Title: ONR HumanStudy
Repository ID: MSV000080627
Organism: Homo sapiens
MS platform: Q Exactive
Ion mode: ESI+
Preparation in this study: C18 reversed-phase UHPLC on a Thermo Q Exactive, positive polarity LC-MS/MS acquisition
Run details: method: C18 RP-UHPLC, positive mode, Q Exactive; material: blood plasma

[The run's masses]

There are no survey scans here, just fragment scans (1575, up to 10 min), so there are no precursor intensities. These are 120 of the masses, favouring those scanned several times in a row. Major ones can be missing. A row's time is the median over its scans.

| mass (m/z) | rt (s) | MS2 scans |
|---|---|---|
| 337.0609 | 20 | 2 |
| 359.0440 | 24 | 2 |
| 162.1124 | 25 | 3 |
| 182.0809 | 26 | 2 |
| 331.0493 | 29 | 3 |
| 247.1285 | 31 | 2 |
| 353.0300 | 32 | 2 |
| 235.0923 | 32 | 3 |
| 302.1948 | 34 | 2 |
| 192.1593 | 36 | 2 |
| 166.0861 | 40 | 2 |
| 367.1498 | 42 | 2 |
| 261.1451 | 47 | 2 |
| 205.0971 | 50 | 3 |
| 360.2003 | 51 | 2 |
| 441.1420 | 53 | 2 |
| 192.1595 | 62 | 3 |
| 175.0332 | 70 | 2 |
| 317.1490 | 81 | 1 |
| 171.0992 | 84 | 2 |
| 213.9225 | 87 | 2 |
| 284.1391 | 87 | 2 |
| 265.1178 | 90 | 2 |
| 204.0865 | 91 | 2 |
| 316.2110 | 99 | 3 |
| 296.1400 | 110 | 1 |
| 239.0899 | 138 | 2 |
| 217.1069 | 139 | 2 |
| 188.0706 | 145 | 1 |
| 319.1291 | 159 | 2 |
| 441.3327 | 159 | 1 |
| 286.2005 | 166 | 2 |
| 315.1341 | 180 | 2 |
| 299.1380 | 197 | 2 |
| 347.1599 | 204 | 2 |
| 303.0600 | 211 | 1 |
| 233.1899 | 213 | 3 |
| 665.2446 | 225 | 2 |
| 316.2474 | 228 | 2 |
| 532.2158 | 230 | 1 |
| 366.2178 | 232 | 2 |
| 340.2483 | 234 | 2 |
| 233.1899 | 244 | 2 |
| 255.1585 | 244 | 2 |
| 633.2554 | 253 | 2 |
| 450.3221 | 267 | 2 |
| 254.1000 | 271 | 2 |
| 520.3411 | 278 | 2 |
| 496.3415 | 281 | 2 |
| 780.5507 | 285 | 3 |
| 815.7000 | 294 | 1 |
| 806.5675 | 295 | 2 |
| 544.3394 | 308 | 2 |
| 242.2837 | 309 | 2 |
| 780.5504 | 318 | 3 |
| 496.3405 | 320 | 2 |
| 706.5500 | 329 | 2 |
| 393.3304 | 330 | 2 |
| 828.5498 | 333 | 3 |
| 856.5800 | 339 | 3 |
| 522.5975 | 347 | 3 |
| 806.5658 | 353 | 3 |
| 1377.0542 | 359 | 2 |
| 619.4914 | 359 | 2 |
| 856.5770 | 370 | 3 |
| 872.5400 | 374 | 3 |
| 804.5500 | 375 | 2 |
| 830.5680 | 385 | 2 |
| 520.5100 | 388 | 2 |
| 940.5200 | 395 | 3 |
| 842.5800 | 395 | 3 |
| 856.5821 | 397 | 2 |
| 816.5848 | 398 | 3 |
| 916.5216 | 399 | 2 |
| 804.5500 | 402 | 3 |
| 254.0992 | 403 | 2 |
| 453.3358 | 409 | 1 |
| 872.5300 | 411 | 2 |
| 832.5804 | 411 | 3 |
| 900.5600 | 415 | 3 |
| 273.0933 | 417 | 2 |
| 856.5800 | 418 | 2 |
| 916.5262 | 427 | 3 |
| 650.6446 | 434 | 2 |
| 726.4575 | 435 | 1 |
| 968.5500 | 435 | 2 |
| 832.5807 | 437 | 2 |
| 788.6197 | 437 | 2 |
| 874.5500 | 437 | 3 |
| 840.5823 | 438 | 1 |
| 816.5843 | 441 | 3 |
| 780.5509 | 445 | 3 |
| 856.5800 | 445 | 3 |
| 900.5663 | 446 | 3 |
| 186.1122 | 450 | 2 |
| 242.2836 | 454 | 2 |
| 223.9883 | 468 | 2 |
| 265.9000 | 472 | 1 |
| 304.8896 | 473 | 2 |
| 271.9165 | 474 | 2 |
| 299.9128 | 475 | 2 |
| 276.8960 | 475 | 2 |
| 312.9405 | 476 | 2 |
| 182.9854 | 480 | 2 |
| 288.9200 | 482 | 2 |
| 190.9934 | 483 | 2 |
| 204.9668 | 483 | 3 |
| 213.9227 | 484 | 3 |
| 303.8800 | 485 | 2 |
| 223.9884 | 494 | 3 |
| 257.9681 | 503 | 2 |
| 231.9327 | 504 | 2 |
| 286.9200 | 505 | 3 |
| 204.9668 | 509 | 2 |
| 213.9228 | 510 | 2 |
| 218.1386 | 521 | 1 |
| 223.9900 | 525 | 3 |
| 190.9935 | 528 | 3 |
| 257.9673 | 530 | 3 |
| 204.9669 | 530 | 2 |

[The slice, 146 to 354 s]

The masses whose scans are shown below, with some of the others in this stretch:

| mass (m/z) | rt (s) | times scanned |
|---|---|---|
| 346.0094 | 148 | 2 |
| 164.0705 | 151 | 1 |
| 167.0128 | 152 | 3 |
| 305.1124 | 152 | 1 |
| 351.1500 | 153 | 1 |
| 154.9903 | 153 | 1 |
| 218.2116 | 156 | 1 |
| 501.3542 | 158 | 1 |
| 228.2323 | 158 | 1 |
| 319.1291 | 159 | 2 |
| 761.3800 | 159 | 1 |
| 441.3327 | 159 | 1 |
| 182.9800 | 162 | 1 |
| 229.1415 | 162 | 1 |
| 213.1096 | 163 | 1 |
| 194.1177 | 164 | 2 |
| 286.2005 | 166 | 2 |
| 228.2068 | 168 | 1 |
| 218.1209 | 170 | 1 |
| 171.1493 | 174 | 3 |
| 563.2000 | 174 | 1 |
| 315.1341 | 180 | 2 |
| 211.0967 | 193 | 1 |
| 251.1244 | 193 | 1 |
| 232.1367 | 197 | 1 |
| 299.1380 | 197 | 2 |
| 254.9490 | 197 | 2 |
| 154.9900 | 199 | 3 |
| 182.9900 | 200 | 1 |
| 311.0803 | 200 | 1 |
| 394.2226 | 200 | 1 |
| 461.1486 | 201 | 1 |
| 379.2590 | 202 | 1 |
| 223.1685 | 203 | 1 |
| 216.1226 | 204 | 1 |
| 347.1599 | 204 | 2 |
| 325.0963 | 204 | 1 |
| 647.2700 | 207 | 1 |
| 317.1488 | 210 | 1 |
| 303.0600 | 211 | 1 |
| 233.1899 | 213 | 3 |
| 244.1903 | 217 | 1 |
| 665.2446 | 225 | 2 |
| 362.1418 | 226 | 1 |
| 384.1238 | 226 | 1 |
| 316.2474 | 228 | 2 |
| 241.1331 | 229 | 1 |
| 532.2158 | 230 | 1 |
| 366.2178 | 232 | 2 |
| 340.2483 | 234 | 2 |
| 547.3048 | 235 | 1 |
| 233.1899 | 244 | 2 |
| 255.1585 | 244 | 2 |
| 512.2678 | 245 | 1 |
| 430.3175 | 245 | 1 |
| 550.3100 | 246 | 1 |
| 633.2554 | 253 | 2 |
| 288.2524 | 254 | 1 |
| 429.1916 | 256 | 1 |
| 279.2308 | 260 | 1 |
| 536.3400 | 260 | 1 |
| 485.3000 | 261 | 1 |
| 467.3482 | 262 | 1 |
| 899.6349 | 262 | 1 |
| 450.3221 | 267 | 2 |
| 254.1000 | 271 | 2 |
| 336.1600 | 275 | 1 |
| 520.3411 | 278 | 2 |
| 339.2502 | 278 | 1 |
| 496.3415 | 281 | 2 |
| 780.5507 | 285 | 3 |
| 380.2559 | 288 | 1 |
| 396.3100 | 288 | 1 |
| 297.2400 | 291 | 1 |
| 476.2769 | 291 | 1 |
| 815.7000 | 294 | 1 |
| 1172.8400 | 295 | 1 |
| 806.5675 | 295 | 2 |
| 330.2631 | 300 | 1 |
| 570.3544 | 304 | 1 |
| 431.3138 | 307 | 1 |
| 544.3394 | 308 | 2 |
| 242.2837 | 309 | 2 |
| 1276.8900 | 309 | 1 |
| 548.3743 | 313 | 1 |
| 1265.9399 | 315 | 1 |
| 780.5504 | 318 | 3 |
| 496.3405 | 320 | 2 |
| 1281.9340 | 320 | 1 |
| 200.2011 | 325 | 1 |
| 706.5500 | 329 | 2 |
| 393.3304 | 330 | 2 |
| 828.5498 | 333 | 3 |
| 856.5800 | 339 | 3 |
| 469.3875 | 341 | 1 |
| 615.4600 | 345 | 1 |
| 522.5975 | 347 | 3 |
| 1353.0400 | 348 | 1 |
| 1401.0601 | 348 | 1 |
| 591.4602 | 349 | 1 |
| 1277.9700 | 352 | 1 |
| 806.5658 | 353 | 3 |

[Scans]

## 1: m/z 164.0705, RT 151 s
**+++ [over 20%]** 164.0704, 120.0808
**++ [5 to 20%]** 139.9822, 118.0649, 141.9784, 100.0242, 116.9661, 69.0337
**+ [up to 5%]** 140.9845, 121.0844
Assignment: Tentative composition C9H10NO2+.
Assigned peaks: 69.0337 C4H5O+ (loss of C5H5NO); 118.0649 C8H8N+ (loss of CH2O2); 120.0808 C8H10N+ (loss of CO2); 164.0704 C9H10NO2+ precursor

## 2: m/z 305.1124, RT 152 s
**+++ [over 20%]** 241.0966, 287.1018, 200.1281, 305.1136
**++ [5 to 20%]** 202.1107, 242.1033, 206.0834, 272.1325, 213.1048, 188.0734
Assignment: Ion C15H17N2O5+, likely [M+H]+ of C15H16N2O5; structure open. A better scan would help confirm this.
Assigned peaks: 202.1107 C12H14N2O+•; 206.0834 C14H10N2+•; 241.0966 C14H13N2O2+ (loss of CH2O2 + H2O); 287.1018 C15H15N2O4+ (loss of H2O); 305.1136 C15H17N2O5+ precursor

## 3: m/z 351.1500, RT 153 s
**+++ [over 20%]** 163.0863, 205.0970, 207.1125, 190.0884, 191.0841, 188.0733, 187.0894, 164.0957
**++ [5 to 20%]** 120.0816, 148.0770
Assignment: Small ions: 120.0816 C8H10N+. Often a marker: 120.0816 (phenylalanine immonium); isomers are possible.

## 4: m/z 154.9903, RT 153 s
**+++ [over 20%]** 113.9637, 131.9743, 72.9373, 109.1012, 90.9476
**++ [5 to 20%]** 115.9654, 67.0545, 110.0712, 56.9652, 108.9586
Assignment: Reads as inorganic or metal-containing ion.

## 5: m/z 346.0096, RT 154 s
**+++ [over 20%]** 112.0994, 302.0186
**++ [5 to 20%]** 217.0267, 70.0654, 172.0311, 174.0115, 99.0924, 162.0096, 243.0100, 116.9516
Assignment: Reads as iron adduct ion (FeC10H14N2O8+). A better scan would help confirm this.

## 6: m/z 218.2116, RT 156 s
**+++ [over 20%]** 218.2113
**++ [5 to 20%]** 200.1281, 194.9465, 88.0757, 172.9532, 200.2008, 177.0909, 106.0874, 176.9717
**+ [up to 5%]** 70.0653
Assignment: Tentative composition C12H28NO2+. A better scan would help confirm this.

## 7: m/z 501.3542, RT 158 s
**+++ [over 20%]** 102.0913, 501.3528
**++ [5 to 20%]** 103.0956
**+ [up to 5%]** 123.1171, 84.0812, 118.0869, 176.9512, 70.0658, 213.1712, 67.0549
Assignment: Formula candidates: C26H49N2O7+ 0.12.

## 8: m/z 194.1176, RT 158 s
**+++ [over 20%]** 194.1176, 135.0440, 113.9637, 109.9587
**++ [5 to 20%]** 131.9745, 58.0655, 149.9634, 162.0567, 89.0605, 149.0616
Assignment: Ion formula C11H16NO2+; adduct and structure open.

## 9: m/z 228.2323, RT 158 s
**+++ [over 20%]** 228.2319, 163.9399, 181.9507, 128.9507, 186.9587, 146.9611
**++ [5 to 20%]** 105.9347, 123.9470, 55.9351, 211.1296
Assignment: Tentative composition C14H30NO+. A better scan would help confirm this. Much of the strong signal is not assigned to this ion.

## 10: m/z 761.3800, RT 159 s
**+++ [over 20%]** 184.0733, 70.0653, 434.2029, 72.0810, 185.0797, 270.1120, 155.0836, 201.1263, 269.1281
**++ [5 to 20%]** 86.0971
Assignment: Small ions: 86.0971 C5H12N+, 72.0810 C4H10N+, 70.0653 C4H8N+. Often a marker: 70.0653 (proline immonium); isomers are possible.

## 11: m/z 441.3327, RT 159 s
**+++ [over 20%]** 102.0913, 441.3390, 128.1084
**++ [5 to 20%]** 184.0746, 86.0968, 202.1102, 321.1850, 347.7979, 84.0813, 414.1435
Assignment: Ion C24H45N2O5+, likely [M+H]+ of C24H44N2O5; structure open. A better scan would help confirm this.
Assigned peaks: 84.0813 C5H10N+; 86.0968 C5H12N+; 102.0913 C5H12NO+; 184.0746 C12H10NO+
Chance of each structure for C24H44N2O5 [M+H]+: CC1(C)CC(OC(=O)CCC(=O)OC2CC(C)(C)N(CCO)C(C)(C)C2)CC(C)(C)N1 (in silico) 0.13; none of these 0.87

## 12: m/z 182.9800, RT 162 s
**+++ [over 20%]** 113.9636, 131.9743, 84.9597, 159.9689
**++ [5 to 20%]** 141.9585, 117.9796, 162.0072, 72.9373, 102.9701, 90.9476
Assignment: Reads as inorganic or metal-containing ion.

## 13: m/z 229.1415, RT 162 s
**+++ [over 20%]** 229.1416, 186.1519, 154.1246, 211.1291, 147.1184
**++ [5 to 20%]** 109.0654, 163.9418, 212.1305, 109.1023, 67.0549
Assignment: No annotation.

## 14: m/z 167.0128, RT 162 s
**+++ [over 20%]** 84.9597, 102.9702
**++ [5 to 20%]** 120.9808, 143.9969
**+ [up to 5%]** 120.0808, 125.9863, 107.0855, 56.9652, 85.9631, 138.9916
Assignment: Reads as inorganic or metal-containing ion.

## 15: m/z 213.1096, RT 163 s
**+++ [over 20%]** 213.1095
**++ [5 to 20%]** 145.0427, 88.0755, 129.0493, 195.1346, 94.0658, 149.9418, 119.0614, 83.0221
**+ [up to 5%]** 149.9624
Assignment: Small ions: 88.0755 C4H10NO+.

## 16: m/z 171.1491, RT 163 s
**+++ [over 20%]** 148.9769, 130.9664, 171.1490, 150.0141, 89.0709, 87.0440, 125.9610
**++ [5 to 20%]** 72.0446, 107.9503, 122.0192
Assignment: Tentative composition C9H19N2O+. Much of the strong signal is not assigned to this ion.

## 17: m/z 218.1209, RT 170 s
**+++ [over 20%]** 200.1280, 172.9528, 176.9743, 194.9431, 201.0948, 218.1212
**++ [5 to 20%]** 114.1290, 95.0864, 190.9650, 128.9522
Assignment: Tentative composition C10H20NO2S+. The call may need more than this one scan. Much of the strong signal is not assigned to this ion.

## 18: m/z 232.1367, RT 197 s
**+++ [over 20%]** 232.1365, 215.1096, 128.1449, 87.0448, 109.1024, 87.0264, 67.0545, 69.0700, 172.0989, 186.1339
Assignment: Tentative composition C11H22NO2S+. The call may need more than this one scan.
Assigned peaks: 67.0545 C5H7+; 69.0700 C5H9+; 87.0264 C4H7S+; 87.0448 C4H7O2+; 215.1096 C11H19O2S+ (loss of NH3); 232.1365 C11H22NO2S+ precursor

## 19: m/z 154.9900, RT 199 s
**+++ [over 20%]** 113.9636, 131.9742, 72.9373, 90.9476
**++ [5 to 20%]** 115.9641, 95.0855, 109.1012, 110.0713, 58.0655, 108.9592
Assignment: Reads as inorganic or metal-containing ion.

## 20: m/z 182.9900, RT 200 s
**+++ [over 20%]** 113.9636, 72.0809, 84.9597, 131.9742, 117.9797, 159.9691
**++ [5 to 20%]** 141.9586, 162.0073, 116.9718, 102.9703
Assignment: Reads as inorganic or metal-containing ion.

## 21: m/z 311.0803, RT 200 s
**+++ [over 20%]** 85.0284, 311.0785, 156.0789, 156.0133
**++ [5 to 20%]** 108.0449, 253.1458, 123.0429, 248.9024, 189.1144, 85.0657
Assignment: Small ions: 108.0449 C6H6NO+, 85.0657 C5H9O+, 85.0284 C4H5O2+.

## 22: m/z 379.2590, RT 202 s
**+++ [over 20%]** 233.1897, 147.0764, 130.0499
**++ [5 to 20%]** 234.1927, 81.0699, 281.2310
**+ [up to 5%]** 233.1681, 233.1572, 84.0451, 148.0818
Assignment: Tentative composition C21H35N2O4+. Another ion of the same compound would help confirm this.
Assigned peaks: 81.0699 C6H9+; 130.0499 C5H8NO3+; 147.0764 C5H11N2O3+; 233.1897 C16H25O+

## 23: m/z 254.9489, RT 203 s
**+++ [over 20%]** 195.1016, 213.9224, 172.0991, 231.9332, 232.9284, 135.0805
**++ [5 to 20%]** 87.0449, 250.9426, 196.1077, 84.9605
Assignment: Reads as iron adduct ion (FeC4H9NO6S+).

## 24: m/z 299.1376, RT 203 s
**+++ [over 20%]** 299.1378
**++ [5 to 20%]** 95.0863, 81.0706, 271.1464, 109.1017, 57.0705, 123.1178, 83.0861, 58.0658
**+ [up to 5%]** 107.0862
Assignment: Tentative composition C17H19N2O3+. A better scan would help confirm this.
Assigned peaks: 57.0705 C4H9+; 58.0658 C3H8N+; 81.0706 C6H9+; 83.0861 C6H11+; 95.0863 C7H11+; 107.0862 C8H11+; 109.1017 C8H13+; 123.1178 C9H15+; 299.1378 C17H19N2O3+ precursor

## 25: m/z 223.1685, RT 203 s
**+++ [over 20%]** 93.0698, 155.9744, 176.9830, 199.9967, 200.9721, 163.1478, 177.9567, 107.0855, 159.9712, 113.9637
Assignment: Ion formula C14H23O2+; adduct and structure open.

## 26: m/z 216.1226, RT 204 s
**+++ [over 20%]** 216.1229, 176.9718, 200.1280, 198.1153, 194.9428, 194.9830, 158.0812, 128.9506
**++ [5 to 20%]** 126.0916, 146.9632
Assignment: Tentative composition C10H18NO4+.

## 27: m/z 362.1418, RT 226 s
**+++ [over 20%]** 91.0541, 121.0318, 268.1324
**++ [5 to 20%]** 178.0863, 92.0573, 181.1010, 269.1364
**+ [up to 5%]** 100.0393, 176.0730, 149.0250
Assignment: C19H24NO4S+ fits the precursor's mass; [M+H]+ of C19H23NO4S. Structure not assigned.
Assigned peaks: 91.0541 C7H7+; 100.0393 C4H6NO2+; 121.0318 C4H9O2S+; 178.0863 C10H12NO2+; 181.1010 C14H13+; 268.1324 C17H18NO2+ (loss of C2H6O2S)

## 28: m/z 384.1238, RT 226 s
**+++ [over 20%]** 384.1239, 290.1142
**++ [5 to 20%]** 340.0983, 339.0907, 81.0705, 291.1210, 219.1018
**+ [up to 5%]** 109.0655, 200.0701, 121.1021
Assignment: Elutes with scan 27, and together they fit one molecule, C19H23NO4S, as [M+H]+ there and [M+Na]+ here. Going by this scan only: Formula candidates: C21H19FNO5+ 0.63. Under C21H19FNO5+: fragments: 340.0983 C19H15FNO4+, 200.0701 C12H10NO2+, 81.0705 C6H9+.

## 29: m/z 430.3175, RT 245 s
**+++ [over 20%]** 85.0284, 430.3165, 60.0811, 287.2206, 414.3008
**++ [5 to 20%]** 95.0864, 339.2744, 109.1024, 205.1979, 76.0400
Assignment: Fragments are those of a acylcarnitine. Mass fits CAR 16:1;O2, C23H43NO6, as [M+H]+. Only the carbons, unsaturation and extra oxygens of the chain are known.
Assigned peaks: 60.0811 C3H10N+; 76.0400 C2H6NO2+; 85.0284 C4H5O2+; 95.0864 C7H11+; 287.2206 C16H31O4+; 430.3165 C23H44NO6+ precursor

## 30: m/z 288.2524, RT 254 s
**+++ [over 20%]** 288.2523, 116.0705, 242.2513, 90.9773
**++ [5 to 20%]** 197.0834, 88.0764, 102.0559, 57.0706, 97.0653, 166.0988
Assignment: Tentative composition C16H34NO3+.

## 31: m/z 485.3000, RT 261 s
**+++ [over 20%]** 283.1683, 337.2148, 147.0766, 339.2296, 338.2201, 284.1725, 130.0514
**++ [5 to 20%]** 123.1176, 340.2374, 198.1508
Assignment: Small ions: 123.1176 C9H15+.

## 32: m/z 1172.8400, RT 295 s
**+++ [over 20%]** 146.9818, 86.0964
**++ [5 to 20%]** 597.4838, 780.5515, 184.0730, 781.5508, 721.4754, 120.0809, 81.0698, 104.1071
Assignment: Small ions: 120.0809 C8H10N+, 104.1071 C5H14NO+, 86.0964 C5H12N+, 81.0698 C6H9+.

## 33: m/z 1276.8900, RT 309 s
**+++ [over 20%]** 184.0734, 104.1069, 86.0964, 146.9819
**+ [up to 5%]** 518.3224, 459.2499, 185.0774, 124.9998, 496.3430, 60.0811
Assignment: Small ions: 104.1069 C5H14NO+, 86.0964 C5H12N+. Often a marker: 104.1069 (choline); isomers are possible.

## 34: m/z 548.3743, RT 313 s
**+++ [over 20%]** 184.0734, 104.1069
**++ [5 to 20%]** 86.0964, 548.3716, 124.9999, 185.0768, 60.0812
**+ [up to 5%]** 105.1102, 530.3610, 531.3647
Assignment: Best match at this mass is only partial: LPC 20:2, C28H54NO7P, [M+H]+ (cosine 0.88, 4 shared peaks). Small ions: 104.1069 C5H14NO+, 86.0964 C5H12N+, 60.0812 C3H10N+. Often a marker: 104.1069 (choline); isomers are possible.

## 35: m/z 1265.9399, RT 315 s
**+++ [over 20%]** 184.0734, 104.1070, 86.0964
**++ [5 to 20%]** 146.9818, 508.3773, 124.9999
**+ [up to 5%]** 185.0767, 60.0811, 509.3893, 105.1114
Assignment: Small ions: 104.1070 C5H14NO+, 86.0964 C5H12N+. Often a marker: 104.1070 (choline); isomers are possible.

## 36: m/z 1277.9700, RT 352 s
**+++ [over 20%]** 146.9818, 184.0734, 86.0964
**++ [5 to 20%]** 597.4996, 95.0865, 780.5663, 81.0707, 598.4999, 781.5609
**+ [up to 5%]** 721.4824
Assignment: Small ions: 86.0964 C5H12N+, 81.0707 C6H9+.

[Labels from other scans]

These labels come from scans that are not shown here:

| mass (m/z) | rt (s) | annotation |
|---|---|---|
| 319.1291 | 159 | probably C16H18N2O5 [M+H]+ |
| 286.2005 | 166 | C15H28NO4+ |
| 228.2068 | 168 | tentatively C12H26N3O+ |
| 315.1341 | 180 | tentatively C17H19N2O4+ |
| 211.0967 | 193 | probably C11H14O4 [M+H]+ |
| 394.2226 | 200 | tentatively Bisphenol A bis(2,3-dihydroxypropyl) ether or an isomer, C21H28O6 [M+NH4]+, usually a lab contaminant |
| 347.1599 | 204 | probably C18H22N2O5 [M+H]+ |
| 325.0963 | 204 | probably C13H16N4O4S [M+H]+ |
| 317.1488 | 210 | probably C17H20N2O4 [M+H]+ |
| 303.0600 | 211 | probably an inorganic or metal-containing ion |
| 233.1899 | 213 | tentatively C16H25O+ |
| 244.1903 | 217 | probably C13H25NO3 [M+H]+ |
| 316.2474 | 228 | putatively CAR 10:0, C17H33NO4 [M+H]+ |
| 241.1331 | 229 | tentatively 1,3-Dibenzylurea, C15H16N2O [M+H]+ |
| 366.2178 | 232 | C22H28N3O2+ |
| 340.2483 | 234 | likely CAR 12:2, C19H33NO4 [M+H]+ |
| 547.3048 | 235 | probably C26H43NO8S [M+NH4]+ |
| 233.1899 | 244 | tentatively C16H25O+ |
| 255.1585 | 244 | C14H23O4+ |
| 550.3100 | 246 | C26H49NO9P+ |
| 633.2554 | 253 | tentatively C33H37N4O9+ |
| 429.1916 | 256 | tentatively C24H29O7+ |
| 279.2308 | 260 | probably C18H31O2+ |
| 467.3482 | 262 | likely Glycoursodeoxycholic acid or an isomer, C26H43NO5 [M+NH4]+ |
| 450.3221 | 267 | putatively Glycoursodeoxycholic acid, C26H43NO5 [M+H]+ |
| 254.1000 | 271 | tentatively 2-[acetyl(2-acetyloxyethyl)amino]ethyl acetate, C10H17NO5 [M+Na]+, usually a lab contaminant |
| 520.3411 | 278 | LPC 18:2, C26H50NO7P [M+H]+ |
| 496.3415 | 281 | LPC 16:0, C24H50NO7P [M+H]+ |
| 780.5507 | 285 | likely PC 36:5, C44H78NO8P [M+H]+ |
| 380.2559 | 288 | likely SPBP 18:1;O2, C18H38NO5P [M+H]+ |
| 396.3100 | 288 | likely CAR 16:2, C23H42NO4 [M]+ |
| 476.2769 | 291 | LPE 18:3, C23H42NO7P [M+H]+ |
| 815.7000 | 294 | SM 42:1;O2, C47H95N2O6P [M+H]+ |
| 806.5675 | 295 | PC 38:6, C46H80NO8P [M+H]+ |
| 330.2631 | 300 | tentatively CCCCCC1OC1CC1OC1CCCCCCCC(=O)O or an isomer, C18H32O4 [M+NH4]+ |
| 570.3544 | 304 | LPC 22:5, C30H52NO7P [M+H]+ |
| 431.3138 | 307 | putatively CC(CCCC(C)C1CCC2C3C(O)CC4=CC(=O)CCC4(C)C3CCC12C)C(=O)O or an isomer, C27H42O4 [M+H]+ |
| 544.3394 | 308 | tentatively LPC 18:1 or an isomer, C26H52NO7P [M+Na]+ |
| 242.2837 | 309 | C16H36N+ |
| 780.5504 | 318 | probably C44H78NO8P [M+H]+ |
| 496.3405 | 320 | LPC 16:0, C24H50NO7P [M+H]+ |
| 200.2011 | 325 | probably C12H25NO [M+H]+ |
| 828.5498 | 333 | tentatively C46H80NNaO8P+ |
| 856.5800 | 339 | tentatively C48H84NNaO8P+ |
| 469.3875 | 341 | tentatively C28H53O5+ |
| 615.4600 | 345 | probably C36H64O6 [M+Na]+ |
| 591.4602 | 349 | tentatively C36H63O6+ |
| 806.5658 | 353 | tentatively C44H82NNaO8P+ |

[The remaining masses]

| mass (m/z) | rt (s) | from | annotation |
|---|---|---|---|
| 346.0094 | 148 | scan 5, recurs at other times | probably an iron adduct ion (perhaps background, or a peak's tail) |
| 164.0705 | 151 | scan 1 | tentatively C9H10NO2+ |
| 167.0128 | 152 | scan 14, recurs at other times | probably an inorganic or metal-containing ion (perhaps background, or a peak's tail) |
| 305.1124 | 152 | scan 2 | probably C15H16N2O5 [M+H]+ |
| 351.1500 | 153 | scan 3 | not assigned |
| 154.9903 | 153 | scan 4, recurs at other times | probably an inorganic or metal-containing ion (perhaps background, or a peak's tail) |
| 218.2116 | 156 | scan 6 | tentatively C12H28NO2+ |
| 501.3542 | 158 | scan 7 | not assigned |
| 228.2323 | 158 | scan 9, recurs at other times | tentatively C14H30NO+ (the spectrum may be mixed) (perhaps background, or a peak's tail) |
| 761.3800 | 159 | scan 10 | not assigned |
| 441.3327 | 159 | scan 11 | probably C24H44N2O5 [M+H]+ |
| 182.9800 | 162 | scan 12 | probably an inorganic or metal-containing ion |
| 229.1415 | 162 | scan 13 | not assigned |
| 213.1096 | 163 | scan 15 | not assigned |
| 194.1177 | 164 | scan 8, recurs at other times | probably C11H16NO2+ (perhaps background, or a peak's tail) |
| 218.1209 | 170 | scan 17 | tentatively C10H20NO2S+ (the spectrum may be mixed) |
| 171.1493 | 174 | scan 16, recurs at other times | tentatively C9H19N2O+ (the spectrum may be mixed) (perhaps background, or a peak's tail) |
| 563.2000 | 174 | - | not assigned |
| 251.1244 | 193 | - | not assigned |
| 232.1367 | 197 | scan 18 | tentatively C11H22NO2S+ |
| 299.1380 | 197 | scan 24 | tentatively C17H19N2O3+ |
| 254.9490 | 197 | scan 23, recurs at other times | probably an iron adduct ion (perhaps background, or a peak's tail) |
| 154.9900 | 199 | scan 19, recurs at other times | probably an inorganic or metal-containing ion (perhaps background, or a peak's tail) |
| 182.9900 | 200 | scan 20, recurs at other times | probably an inorganic or metal-containing ion (perhaps background, or a peak's tail) |
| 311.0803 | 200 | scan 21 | not assigned |
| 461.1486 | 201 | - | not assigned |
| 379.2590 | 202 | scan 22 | tentatively C21H35N2O4+ |
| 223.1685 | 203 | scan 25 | probably C14H23O2+ |
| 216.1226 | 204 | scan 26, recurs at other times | tentatively C10H18NO4+ (perhaps background, or a peak's tail) |
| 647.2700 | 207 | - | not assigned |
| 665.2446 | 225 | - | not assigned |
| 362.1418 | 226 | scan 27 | probably C19H23NO4S [M+H]+ |
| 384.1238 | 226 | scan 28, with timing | probably [M+Na]+ of the molecule that gives 362.1418 (C19H23NO4S) |
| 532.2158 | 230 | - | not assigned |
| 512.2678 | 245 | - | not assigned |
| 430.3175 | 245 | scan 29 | CAR 16:1;O2, C23H43NO6 [M+H]+ |
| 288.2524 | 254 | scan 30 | tentatively C16H34NO3+ |
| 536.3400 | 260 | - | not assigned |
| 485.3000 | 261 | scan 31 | not assigned |
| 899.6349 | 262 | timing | probably [2M+H]+ of the molecule that gives 450.3221 (putatively Glycoursodeoxycholic acid) |
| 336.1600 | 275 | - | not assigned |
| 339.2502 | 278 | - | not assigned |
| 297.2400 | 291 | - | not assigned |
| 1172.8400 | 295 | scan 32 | not assigned |
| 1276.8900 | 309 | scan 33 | not assigned |
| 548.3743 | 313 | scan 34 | not assigned |
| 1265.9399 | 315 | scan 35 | not assigned |
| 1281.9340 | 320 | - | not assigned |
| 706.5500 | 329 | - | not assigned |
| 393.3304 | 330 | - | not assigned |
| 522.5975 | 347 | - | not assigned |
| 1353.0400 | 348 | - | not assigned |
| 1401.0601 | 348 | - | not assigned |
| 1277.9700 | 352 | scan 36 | not assigned |

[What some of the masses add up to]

- At 226 s, 2 masses probably come from one molecule, C19H23NO4S: 362.1418 [M+H]+ and 384.1238 [M+Na]+.
- At 267 s, 2 masses probably come from one molecule, putatively Glycoursodeoxycholic acid (C26H43NO5): 450.3221 [M+H]+ and 899.6349 [2M+H]+.